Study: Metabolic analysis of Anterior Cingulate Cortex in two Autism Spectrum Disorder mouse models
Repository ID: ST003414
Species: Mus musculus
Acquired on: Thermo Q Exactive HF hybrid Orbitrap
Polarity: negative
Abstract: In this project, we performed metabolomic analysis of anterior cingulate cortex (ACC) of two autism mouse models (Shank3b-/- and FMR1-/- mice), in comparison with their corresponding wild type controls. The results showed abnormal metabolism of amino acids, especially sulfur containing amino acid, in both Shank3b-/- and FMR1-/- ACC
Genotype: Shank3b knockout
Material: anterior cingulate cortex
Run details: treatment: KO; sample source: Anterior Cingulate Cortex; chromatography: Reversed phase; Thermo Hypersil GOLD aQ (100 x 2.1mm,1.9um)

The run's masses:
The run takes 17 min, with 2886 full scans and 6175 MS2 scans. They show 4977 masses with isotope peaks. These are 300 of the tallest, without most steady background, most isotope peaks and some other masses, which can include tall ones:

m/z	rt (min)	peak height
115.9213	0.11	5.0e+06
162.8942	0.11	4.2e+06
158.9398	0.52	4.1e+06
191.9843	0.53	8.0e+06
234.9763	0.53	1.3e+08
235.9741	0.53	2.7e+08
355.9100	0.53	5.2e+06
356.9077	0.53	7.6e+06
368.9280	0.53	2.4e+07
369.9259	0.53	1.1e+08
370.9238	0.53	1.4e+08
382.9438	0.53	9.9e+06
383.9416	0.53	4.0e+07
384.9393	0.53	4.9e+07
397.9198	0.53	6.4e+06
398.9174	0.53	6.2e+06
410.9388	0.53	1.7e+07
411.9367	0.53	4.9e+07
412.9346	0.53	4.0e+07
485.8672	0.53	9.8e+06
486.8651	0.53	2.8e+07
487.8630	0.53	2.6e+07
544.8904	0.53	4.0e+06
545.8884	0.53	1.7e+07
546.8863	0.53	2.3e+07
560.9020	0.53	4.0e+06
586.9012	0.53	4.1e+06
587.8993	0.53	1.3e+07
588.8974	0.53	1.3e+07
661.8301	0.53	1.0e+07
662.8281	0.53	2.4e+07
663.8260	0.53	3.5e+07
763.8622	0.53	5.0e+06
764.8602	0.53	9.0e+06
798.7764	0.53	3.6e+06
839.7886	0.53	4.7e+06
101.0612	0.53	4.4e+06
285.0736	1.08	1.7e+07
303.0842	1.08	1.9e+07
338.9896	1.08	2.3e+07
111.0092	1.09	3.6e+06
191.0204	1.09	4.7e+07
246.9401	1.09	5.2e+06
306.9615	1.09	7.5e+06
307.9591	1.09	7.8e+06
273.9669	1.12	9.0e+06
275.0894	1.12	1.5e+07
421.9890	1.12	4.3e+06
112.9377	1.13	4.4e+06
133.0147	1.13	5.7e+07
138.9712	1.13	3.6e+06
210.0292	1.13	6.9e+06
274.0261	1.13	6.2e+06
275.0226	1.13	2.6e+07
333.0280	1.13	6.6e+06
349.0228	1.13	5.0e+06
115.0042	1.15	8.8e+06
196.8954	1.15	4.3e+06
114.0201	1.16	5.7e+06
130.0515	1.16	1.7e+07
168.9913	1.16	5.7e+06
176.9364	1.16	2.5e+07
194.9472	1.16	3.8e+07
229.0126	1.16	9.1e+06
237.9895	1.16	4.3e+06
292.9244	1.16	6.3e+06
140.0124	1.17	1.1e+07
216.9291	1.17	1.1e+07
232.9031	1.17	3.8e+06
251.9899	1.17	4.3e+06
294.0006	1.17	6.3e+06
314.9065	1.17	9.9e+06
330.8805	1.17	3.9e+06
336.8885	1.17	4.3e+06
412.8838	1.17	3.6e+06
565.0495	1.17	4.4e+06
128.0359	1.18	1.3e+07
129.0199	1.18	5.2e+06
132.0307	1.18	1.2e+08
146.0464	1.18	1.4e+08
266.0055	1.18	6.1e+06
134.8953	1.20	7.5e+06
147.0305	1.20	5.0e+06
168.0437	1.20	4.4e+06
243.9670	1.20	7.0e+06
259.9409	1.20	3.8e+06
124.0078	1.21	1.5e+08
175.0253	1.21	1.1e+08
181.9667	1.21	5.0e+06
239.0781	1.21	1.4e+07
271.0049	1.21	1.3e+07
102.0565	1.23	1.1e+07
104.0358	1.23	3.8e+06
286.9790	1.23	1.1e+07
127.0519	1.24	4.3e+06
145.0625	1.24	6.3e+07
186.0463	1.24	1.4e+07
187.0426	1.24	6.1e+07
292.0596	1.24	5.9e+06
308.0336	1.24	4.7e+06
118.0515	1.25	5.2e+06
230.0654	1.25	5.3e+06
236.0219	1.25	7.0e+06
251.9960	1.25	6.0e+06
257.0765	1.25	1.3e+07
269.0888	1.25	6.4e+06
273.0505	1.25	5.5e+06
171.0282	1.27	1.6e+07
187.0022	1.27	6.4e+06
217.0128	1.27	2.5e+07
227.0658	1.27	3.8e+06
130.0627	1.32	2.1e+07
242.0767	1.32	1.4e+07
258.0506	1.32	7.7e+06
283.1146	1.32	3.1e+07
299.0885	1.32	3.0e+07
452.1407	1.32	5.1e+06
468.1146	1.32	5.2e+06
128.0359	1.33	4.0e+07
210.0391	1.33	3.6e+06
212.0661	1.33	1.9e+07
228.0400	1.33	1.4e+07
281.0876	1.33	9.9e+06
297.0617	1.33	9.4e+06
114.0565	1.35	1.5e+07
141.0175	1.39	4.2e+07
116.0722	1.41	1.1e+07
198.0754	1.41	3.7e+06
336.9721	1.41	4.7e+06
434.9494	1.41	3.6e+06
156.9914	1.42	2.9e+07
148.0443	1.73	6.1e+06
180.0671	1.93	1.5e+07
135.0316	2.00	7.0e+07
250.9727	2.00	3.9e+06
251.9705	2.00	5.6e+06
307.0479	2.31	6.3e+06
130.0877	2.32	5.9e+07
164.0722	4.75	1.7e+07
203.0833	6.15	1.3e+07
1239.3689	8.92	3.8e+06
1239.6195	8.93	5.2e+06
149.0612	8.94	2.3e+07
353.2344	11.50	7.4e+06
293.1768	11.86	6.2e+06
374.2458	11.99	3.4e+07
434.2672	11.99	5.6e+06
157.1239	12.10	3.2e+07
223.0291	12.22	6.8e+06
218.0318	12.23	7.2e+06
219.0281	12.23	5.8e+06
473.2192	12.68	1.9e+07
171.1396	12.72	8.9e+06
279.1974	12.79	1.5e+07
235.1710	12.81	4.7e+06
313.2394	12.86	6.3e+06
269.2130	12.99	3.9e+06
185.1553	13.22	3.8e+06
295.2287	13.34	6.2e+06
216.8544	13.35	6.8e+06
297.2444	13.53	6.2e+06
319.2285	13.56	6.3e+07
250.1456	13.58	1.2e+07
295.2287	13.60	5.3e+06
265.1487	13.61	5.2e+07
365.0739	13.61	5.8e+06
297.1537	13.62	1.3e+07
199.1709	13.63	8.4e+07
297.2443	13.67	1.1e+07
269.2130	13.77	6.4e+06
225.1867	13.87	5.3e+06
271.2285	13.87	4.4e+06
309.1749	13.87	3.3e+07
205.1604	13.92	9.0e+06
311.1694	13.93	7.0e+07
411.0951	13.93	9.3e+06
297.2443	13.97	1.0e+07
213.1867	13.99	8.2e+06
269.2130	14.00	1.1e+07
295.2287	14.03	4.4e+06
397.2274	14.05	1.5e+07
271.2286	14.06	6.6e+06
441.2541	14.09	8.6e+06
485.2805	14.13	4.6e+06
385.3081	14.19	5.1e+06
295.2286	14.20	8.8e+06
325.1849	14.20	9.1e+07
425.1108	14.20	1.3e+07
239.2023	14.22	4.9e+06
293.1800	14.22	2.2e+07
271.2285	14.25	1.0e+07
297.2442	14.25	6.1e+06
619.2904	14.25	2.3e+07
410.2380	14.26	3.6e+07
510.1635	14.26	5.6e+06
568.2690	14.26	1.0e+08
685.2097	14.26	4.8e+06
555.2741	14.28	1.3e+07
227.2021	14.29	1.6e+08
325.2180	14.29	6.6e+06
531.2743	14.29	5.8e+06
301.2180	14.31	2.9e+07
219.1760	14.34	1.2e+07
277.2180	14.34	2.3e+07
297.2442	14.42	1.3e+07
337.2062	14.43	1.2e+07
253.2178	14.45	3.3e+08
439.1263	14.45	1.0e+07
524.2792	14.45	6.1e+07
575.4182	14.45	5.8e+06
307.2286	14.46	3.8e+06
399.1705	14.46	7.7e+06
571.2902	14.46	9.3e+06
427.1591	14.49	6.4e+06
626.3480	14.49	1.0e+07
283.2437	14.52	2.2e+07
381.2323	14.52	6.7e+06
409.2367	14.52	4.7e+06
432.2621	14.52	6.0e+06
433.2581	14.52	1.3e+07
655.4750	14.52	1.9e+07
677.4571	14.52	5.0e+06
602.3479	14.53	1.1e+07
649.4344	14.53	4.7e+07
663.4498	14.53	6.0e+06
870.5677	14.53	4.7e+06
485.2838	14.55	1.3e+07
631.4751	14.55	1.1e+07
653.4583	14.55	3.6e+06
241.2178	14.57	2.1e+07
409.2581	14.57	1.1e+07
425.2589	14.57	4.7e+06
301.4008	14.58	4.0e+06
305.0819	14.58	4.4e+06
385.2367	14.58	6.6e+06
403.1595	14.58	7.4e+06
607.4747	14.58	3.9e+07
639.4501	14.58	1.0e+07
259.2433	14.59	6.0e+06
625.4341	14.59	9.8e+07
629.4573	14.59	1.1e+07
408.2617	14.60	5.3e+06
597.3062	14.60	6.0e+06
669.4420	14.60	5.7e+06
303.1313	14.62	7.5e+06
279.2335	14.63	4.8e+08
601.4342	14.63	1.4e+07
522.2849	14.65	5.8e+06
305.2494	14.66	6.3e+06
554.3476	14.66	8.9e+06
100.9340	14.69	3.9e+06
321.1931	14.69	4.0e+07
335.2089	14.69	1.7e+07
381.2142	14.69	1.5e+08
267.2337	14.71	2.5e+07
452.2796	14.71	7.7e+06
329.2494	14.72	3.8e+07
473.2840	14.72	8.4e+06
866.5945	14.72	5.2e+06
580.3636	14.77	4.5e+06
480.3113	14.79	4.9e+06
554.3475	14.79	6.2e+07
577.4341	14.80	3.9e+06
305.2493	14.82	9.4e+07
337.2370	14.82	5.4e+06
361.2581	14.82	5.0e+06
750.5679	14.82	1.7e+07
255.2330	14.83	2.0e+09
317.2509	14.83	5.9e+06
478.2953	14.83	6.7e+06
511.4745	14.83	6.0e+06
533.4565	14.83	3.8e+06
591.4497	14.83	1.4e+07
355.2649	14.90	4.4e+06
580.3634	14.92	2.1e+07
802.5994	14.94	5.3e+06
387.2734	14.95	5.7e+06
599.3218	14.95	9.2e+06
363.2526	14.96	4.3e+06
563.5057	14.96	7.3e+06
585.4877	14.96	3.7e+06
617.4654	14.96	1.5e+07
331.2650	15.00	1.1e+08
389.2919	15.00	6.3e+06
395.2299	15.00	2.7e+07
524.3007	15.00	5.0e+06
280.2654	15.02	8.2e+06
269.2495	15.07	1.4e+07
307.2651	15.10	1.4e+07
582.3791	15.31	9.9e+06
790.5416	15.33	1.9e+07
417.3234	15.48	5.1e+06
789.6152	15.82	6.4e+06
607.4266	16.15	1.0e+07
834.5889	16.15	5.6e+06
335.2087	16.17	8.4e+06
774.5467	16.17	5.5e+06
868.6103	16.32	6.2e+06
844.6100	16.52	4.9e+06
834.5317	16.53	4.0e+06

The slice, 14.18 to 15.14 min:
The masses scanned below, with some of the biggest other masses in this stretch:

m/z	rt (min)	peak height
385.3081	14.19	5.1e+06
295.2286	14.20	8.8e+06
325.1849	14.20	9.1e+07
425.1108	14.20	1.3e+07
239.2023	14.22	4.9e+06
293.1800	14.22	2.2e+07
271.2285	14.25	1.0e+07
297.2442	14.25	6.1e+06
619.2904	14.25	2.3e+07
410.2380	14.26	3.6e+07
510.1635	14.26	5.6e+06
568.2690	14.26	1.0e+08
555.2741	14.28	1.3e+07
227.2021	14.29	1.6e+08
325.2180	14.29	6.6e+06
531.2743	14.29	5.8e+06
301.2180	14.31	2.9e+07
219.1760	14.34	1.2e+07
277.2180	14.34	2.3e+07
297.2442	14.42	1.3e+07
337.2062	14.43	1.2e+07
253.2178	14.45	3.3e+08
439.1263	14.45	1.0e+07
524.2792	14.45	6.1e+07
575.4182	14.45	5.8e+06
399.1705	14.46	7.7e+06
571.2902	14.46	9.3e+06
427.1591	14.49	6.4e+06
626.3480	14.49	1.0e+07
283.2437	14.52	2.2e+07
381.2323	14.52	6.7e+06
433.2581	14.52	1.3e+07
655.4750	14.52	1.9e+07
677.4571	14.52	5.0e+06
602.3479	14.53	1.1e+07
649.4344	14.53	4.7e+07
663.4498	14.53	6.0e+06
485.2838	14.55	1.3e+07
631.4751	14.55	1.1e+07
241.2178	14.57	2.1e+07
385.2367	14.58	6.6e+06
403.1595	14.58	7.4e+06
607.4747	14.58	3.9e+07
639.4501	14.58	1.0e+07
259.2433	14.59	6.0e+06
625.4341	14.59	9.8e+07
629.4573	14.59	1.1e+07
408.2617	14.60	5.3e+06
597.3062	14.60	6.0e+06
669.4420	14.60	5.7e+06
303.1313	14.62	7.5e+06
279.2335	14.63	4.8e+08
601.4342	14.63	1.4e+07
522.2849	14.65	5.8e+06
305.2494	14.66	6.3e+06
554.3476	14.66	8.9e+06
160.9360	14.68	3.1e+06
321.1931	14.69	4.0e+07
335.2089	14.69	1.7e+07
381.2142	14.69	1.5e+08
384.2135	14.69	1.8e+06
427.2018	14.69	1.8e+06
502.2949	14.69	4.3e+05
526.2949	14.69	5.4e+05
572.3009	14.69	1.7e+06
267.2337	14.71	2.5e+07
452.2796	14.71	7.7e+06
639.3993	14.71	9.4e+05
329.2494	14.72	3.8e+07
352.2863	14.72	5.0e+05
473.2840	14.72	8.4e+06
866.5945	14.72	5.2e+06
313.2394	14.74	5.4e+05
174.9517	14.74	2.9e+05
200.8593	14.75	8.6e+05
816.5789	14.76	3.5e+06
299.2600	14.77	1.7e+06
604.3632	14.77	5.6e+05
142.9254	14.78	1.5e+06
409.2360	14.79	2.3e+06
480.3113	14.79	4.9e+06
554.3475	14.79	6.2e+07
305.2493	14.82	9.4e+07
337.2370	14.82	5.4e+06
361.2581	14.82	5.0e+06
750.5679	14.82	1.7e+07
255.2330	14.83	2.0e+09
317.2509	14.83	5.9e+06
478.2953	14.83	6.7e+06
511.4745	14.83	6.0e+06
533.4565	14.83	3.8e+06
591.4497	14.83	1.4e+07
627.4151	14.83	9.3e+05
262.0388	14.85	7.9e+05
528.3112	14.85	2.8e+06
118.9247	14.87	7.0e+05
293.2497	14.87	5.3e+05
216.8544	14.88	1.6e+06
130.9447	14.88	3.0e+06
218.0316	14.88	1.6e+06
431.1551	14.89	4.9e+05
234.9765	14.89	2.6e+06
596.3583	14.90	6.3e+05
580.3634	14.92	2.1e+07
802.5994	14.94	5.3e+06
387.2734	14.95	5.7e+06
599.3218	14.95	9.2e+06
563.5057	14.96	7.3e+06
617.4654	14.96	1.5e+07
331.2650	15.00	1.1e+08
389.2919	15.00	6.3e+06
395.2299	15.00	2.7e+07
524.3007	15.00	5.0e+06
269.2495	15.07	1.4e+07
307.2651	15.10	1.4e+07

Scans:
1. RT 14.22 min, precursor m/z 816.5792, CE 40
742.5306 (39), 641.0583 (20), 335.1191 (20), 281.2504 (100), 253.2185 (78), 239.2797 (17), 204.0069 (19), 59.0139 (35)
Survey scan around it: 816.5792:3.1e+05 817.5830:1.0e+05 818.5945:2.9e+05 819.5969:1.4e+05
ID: Fragment formulas: 281.2504 C18H33O2-, 253.2185 C16H29O2-. Ion C44H83NO10P-, likely [M+CH3COO]- of C42H80NO8P; structure open.

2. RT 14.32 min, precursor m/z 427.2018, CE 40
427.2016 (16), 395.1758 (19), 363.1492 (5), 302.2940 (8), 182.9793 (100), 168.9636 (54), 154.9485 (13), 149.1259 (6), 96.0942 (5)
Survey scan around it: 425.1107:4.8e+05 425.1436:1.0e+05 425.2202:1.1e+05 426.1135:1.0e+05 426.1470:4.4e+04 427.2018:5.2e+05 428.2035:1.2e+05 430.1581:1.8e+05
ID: Mass differences fit CH4O to 395.1758. Formula candidates: C18H35O9S-, score 0.19.

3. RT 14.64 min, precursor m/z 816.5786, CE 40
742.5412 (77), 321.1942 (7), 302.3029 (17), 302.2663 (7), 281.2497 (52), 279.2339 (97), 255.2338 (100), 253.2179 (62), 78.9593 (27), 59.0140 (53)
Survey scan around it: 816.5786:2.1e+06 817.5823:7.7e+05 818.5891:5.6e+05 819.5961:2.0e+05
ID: Lipid: PC 34:2 (C42H80NO8P, [M+CH3COO]-).

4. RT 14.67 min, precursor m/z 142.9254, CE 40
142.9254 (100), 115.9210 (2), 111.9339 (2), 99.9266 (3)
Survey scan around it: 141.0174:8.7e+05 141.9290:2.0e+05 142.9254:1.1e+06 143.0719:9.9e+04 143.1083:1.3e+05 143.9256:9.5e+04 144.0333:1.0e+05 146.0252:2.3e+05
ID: Ion formula probably C3BrN2-. A better scan would help confirm this.

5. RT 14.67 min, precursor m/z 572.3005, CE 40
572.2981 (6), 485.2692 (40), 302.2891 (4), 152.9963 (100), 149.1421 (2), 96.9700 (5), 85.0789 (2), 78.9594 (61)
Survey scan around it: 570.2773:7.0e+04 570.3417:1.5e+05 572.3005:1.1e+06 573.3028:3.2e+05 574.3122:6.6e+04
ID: Composition C28H47NO9P-; not identified further. Likely class: Glycerophospholipids.

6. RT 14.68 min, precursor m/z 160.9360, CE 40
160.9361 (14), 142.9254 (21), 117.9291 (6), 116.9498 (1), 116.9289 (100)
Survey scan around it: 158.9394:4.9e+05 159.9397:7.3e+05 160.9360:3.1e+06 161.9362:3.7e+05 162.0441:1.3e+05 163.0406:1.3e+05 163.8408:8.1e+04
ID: Reads as inorganic or metal-containing ion.

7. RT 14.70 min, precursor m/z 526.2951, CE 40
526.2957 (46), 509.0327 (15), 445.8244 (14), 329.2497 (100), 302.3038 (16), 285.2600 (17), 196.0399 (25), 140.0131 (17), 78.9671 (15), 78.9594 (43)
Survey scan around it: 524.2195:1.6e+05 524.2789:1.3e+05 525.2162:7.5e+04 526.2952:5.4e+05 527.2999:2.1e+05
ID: [M-H]- of LPE 22:5, C27H46NO7P (rule-based lipid annotation).

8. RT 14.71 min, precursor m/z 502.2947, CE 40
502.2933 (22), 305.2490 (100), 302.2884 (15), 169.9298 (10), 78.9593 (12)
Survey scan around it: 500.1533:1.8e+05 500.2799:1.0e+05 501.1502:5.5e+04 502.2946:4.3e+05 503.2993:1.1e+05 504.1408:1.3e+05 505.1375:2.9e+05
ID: Peaks explained: 305.2490 C20H33O2-, 78.9593 O3P-. Likely the lipid LPE 20:3 (C25H46NO7P, [M-H]-).

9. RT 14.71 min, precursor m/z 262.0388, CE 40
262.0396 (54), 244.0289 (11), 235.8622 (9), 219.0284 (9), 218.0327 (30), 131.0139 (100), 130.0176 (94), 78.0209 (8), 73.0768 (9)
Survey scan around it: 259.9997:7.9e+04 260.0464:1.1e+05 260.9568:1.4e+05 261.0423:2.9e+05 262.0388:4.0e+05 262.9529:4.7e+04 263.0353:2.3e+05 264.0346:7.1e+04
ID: Reads as metal adduct ion.

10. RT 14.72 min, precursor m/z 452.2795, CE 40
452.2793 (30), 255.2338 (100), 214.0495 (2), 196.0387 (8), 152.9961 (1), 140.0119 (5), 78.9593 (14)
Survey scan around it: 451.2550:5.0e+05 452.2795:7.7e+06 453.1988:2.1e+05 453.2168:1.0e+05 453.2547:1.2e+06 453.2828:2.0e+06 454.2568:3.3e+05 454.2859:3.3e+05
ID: LPE 16:0, C21H44NO7P, [M-H]-; lysophosphatidylethanolamine by its class-specific fragments. The spectrum gives chain length, not branching or attachment site.

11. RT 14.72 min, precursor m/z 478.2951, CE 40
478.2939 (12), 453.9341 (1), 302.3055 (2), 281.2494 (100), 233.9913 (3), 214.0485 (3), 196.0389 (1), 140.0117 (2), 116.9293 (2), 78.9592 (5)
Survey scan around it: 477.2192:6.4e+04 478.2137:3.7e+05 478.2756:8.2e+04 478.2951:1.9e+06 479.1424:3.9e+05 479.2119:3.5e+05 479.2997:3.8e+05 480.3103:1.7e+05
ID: [M-H]- of LPE 18:1, C23H46NO7P (rule-based lipid annotation).

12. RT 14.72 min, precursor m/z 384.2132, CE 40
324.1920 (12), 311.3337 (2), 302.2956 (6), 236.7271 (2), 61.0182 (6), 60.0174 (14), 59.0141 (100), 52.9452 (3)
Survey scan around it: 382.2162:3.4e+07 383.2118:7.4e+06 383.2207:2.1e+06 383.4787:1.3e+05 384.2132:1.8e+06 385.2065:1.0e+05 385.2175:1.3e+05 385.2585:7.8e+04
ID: Mass differences fit C2H4O2 to 324.1920.

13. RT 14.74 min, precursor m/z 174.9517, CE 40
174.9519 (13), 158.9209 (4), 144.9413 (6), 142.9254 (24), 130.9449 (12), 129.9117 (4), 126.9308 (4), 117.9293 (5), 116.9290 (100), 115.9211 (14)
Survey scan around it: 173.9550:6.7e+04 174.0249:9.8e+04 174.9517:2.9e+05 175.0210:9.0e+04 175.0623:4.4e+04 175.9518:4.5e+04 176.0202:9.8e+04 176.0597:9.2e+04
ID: Reads as inorganic or metal-containing ion.

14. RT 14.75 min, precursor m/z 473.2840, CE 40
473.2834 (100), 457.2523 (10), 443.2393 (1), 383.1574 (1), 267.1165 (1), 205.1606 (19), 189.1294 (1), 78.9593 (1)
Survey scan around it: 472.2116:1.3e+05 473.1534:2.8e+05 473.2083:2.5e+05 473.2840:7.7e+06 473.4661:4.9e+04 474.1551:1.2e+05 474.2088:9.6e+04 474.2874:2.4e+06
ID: Fragments: 457.2523 C27H38O4P-, 267.1165 C14H20O3P-, 205.1606 C14H21O-, 189.1294 C13H17O-, 78.9593 O3P-. Ion C28H42O4P-, likely [M-H]- of C28H43O4P; structure open.
Structure candidates for C28H43O4P [M-H]-, most likely first: bis(2,4-ditert-butylphenyl) hydrogen phosphate, CC(C)(C)c1ccc(OP(=O)(O)Oc2ccc(C(C)(C)C)cc2C(C)(C)C)c(C(C)(C)C)c1 (0.44); bis(3,5-ditert-butyl-4-hydroxyphenyl)phosphinic acid, CC(C)(C)c1cc(P(=O)(O)c2cc(C(C)(C)C)c(O)c(C(C)(C)C)c2)cc(C(C)(C)C)c1O (0.11); bis(3,5-ditert-butylphenyl) hydrogen phosphate, CC(C)(C)c1cc(OP(=O)(O)Oc2cc(C(C)(C)C)cc(C(C)(C)C)c2)cc(C(C)(C)C)c1 (0.04); other (0.41)

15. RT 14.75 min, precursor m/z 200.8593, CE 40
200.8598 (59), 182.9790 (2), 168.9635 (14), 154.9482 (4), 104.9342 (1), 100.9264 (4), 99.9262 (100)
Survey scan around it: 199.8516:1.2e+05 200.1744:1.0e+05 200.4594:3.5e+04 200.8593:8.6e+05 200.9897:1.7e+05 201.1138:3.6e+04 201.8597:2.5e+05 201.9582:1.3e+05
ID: Reads as inorganic or metal-containing ion.

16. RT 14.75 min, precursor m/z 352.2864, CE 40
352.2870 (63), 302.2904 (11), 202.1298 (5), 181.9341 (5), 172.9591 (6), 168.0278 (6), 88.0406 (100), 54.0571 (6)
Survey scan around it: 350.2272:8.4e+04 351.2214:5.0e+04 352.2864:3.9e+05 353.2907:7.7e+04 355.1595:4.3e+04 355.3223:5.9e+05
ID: Ion C21H38NO3-, likely [M-H]- of C21H39NO3; structure open.

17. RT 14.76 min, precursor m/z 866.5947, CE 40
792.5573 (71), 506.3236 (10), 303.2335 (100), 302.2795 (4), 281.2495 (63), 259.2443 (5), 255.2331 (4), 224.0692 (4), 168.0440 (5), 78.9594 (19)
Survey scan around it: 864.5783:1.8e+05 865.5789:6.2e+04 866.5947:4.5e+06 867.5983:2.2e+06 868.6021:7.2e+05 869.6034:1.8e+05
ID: phosphatidylcholine; PC 18:1_20:4; C46H82NO8P; [M+CH3COO]-.

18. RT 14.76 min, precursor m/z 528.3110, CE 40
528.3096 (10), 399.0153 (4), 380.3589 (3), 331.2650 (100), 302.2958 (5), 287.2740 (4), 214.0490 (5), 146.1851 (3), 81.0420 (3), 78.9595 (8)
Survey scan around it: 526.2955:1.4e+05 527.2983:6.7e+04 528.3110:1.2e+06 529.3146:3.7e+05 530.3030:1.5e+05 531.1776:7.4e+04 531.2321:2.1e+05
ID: Fragment formulas: 331.2650 C22H35O2-, 214.0490 C5H13NO6P-, 78.9595 O3P-. [M-H]- of LPE 22:4, C27H48NO7P (rule-based lipid annotation).

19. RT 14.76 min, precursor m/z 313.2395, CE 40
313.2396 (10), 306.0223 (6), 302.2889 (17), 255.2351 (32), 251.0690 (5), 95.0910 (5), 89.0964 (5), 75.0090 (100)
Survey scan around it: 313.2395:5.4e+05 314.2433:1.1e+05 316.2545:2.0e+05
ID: Composition C18H33O4-; not identified further.

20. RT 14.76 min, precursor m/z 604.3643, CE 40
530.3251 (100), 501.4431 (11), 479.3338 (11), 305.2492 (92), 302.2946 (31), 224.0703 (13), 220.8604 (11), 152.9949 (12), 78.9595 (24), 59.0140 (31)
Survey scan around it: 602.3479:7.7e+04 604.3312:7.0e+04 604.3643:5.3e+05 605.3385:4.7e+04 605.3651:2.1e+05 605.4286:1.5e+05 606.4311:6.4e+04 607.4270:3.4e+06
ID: Composition C30H55NO9P-; not identified further.

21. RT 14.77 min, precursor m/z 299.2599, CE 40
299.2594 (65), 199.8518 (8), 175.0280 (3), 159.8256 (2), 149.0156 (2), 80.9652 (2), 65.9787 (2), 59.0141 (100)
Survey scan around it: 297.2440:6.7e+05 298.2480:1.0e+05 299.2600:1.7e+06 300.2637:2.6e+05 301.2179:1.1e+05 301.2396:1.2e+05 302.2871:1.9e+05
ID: Ion C18H35O3-, likely [M-H]- of C18H36O3; structure open.
Structure candidates for C18H36O3 [M-H]-, most likely first: 3-hydroxyoctadecanoate, CCCCCCCCCCCCCCCC(O)CC(=O)O (0.43); other (0.57)

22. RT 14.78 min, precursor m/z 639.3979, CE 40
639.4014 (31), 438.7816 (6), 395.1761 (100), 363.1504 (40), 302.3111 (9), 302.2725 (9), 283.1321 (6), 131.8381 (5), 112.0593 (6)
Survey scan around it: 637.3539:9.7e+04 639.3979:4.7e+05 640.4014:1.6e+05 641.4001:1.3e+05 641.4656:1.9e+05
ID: Formula candidates: C35H61O6P2-, score 0.20.

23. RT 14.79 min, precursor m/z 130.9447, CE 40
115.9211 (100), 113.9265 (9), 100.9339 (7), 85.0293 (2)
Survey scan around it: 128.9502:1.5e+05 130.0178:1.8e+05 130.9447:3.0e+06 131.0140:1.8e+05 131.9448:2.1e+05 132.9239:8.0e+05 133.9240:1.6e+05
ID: Reads as inorganic or metal-containing ion.

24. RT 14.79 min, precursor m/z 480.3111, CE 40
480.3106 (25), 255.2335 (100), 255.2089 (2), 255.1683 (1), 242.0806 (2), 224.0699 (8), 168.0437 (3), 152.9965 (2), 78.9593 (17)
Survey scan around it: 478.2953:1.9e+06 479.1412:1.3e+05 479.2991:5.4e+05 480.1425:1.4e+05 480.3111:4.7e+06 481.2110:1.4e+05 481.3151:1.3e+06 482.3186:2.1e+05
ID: Peaks explained: 255.2335 C16H31O2-, 224.0699 C7H15NO5P-, 78.9593 O3P-. Composition C23H47NO7P-; not identified further. Likely class: Glycerophospholipids.

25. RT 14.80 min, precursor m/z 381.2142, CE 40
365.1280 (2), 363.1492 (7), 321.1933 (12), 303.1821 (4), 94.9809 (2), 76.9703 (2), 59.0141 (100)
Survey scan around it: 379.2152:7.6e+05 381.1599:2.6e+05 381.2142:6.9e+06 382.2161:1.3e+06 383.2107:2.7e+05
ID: Mass differences fit C2H4O2 to 321.1933. Ion formula probably C17H33O9-. A better scan would help confirm this.

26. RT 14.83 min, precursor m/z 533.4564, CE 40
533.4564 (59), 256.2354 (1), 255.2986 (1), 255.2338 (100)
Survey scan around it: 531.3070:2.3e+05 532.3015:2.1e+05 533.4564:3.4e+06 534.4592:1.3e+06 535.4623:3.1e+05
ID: Composition C32H62NaO4-; not identified further. This ion alone may not settle the call.

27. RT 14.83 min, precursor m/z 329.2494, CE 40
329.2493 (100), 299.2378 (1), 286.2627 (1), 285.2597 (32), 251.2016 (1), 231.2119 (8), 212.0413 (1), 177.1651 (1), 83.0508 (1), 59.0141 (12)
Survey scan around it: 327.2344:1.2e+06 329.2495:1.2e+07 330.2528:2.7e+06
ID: Ion C22H33O2-, likely [M-H]- of C22H34O2; structure open. Likely class: Fatty Acyls.

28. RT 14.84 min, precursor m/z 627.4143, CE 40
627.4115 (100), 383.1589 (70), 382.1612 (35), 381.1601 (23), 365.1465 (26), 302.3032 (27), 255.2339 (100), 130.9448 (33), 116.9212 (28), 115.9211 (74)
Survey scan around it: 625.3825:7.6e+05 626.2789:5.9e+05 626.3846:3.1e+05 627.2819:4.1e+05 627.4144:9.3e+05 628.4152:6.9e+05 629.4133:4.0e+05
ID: No confident match or formula.

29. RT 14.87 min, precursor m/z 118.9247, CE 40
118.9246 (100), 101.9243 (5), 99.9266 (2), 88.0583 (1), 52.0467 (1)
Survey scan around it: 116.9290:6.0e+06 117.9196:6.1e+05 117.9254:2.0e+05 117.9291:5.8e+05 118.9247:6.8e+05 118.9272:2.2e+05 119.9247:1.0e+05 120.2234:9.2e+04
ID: Reads as inorganic or metal-containing ion.

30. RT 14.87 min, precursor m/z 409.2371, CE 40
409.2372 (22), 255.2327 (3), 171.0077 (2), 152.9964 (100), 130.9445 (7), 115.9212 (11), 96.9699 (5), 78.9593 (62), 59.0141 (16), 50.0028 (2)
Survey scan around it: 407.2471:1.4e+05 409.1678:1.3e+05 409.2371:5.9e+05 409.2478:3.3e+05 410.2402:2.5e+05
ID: Likely the lipid LPA 16:0 (C19H39O7P, [M-H]-).

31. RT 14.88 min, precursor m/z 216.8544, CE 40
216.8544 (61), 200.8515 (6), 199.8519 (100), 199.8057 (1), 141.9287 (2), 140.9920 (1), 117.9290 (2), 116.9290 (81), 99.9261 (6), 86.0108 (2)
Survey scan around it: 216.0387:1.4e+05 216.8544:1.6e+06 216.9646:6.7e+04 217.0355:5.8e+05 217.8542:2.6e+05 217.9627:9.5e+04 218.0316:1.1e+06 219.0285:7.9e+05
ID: Reads as inorganic or metal-containing ion.

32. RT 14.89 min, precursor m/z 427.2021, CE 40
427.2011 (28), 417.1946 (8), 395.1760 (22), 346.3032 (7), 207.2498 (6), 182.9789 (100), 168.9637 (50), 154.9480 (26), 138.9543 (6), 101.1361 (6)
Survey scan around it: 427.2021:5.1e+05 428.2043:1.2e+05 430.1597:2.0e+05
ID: Mass differences fit CH4O to 395.1760. Formula candidates: C18H35O9S-, score 0.10.

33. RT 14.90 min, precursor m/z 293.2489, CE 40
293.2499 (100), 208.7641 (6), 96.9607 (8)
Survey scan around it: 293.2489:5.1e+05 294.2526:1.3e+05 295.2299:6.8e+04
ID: Ion formula probably C19H33O2-. A better scan would help confirm this.

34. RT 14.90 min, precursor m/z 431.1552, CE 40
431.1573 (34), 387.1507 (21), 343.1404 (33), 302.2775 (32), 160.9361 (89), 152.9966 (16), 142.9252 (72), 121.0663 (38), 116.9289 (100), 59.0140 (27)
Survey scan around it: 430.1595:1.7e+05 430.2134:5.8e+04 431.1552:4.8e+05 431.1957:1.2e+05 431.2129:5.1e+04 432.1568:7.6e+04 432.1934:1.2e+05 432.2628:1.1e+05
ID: Not annotated.

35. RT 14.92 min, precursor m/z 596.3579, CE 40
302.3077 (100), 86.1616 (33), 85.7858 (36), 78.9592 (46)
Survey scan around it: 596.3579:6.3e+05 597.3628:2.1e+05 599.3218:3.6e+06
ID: Ion formula probably C28H55NO10P-. A better scan would help confirm this.
Structure candidates for C27H54NO8P [M+HCOO]-, most likely first: CCCCCCCCCCCCCC(=O)NCCOP(=O)(O)OCC(O)COC(=O)CCCCCCC (0.08); CCCCCCCCCCCCCCCC(=O)NCCOP(=O)(O)OCC(O)COC(=O)CCCCC (0.05); CCCCCCCCCCCC(=O)NCCOP(=O)(O)OCC(O)COC(=O)CCCCCCCCC (0.05); CCCCCCCCCCCC(=O)OCC(O)COP(=O)(O)OCCNC(=O)CCCCCCCCC (0.03); CCCCCCCCCCCCCCCC(=O)OCC(O)COP(=O)(O)OCCNC(=O)CCCCC (0.03); other (0.76)

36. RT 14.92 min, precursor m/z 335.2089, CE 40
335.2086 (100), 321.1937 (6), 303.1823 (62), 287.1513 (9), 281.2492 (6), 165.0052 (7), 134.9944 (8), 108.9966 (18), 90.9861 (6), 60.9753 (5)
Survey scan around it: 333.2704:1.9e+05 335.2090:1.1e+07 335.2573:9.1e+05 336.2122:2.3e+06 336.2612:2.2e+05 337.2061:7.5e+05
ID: Mass differences fit CH4O to 303.1823. Ion formula probably C16H31O7-. This ion alone may not settle the call.

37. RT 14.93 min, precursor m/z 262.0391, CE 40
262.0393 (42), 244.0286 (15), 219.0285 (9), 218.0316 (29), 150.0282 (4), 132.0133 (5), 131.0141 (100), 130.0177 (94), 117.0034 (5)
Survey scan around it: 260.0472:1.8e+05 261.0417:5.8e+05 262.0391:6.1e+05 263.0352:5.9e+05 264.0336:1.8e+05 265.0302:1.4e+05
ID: Reads as metal adduct ion.

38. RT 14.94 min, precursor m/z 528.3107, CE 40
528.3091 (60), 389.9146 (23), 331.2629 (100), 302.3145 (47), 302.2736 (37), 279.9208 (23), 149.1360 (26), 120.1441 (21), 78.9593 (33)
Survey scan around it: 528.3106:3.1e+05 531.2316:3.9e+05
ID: Composition C27H47NO7P-; not identified further. A better scan would help confirm this.

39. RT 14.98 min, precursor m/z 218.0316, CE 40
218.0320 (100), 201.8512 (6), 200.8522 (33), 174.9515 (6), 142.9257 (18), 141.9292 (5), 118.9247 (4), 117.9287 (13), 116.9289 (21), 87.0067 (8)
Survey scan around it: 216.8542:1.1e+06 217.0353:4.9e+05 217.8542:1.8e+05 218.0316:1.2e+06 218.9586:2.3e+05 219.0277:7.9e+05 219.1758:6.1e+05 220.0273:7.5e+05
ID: Reads as inorganic or metal-containing ion.

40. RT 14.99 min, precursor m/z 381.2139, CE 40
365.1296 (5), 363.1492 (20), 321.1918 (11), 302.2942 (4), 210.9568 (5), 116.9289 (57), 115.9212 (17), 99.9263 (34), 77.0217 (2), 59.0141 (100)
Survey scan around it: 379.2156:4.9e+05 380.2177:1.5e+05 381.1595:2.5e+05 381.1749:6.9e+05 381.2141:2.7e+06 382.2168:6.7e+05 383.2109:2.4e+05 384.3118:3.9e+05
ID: Mass differences fit C2H4O2 to 321.1918. Ion formula probably C17H33O9-. A better scan would help confirm this.

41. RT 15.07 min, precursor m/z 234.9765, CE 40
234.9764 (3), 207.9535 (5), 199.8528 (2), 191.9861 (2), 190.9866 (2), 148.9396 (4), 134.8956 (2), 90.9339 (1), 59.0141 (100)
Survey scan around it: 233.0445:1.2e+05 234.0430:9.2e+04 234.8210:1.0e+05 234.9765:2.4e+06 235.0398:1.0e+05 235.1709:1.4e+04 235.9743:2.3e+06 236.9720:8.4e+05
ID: Formula candidates: C6H4ClN2O6-, score 0.12.

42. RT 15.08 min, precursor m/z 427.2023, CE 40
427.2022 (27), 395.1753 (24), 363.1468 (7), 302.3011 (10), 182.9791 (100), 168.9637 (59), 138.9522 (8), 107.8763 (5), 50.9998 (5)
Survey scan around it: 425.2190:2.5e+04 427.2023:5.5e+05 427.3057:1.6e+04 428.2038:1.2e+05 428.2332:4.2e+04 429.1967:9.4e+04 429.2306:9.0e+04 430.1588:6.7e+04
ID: Mass differences fit CH4O to 395.1753. Formula candidates: C18H35O9S-, score 0.17.

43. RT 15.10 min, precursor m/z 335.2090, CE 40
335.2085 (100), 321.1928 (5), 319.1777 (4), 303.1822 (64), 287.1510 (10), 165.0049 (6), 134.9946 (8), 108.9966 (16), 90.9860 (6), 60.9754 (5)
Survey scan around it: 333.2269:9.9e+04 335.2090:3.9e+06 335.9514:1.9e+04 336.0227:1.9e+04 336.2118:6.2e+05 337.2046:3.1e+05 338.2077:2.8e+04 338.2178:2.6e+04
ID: Mass differences fit CH4O to 303.1822. Ion formula probably C16H31O7-. This ion alone may not settle the call.

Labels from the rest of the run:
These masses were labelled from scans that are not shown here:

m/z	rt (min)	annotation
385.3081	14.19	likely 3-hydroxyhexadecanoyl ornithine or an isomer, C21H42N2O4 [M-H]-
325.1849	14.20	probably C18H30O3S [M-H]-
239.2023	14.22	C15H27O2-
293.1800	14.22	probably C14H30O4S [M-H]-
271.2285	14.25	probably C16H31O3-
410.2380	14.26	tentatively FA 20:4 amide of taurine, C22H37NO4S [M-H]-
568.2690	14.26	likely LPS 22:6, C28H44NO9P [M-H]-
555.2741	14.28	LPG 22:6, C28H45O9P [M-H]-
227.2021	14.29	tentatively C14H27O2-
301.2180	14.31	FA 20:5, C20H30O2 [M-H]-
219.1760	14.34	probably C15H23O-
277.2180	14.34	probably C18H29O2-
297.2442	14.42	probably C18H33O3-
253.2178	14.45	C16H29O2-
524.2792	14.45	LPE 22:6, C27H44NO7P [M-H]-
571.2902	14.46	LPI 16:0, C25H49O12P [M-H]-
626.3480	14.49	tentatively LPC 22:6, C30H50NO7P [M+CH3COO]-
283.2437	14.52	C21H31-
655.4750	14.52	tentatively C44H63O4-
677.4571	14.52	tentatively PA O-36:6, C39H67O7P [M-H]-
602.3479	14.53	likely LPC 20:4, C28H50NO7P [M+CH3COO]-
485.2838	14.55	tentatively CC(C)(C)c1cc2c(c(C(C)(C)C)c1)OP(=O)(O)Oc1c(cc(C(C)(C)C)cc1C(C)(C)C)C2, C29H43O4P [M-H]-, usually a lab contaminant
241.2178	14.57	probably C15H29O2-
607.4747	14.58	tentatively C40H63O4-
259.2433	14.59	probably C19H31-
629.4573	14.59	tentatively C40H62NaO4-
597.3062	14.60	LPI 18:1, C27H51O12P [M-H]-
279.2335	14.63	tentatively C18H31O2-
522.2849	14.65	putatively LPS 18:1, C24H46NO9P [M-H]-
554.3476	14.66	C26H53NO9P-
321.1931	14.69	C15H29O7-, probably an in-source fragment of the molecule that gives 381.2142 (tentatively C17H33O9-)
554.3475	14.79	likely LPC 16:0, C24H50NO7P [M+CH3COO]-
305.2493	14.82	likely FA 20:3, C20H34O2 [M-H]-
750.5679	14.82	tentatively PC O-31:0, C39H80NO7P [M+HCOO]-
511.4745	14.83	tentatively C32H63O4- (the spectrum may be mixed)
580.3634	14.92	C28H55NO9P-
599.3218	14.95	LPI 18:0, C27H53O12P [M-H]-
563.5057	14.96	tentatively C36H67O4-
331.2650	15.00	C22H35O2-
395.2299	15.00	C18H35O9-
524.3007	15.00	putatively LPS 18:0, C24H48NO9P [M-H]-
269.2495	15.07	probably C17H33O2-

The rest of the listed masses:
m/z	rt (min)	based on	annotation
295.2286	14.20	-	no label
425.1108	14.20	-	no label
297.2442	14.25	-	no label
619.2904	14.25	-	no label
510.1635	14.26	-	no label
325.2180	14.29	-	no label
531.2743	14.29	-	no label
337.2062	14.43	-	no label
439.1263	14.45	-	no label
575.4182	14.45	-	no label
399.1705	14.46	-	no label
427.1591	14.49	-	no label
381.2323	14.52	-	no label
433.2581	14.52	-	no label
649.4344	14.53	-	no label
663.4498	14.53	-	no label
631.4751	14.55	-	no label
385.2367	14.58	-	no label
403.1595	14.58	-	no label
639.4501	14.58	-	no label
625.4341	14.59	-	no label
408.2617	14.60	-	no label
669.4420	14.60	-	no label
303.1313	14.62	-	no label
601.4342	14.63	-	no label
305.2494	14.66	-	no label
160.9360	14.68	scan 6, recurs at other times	probably an inorganic or metal-containing ion (perhaps background, or a peak's tail)
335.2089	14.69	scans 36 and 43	tentatively C16H31O7-
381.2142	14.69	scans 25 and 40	tentatively C17H33O9-
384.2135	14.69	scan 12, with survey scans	probably an isotope peak of 381.2142
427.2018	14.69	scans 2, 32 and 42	no label
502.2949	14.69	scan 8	likely LPE 20:3, C25H46NO7P [M-H]-
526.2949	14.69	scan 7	LPE 22:5, C27H46NO7P [M-H]-
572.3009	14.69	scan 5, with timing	probably [M+HCOO]- of the molecule that gives 526.2949 (LPE 22:5)
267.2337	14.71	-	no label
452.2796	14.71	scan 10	LPE 16:0, C21H44NO7P [M-H]-
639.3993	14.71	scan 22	no label
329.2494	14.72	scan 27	probably C22H34O2 [M-H]-
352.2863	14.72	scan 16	probably C21H39NO3 [M-H]-
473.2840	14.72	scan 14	probably C28H43O4P [M-H]-
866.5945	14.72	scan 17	PC 18:1_20:4, C46H82NO8P [M+CH3COO]-
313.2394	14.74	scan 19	C18H33O4-
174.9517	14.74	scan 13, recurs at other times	probably an inorganic or metal-containing ion (perhaps background, or a peak's tail)
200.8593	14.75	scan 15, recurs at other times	probably an inorganic or metal-containing ion (perhaps background, or a peak's tail)
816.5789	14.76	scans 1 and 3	PC 34:2, C42H80NO8P [M+CH3COO]-
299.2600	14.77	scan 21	probably C18H36O3 [M-H]-
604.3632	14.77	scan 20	probably C30H55NO9P-
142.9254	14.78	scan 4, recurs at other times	tentatively C3BrN2- (perhaps background, or a peak's tail)
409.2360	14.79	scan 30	likely LPA 16:0, C19H39O7P [M-H]-
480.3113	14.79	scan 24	C23H47NO7P-
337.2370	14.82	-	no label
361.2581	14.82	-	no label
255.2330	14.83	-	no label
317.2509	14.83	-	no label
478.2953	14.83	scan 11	LPE 18:1, C23H46NO7P [M-H]-
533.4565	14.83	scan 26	probably C32H62NaO4-
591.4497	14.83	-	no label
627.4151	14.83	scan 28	no label
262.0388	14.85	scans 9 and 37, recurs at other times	probably a metal adduct ion (perhaps background, or a peak's tail)
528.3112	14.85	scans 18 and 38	LPE 22:4, C27H48NO7P [M-H]-
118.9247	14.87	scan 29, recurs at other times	probably an inorganic or metal-containing ion (perhaps background, or a peak's tail)
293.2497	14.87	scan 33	tentatively C19H33O2-
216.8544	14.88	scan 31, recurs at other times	probably an inorganic or metal-containing ion (perhaps background, or a peak's tail)
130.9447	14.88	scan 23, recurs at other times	probably an inorganic or metal-containing ion (perhaps background, or a peak's tail)
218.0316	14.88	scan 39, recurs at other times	probably an inorganic or metal-containing ion (perhaps background, or a peak's tail)
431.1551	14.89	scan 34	no label
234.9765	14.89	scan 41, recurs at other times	no label (perhaps background, or a peak's tail)
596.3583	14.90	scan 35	tentatively C28H55NO10P-
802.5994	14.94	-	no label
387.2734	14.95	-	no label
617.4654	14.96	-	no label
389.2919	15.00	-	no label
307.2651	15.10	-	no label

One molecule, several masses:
- At 14.69 min, 2 masses probably come from one molecule, LPE 22:5 (C27H46NO7P): 526.2949 [M-H]- and 572.3009 [M+HCOO]-.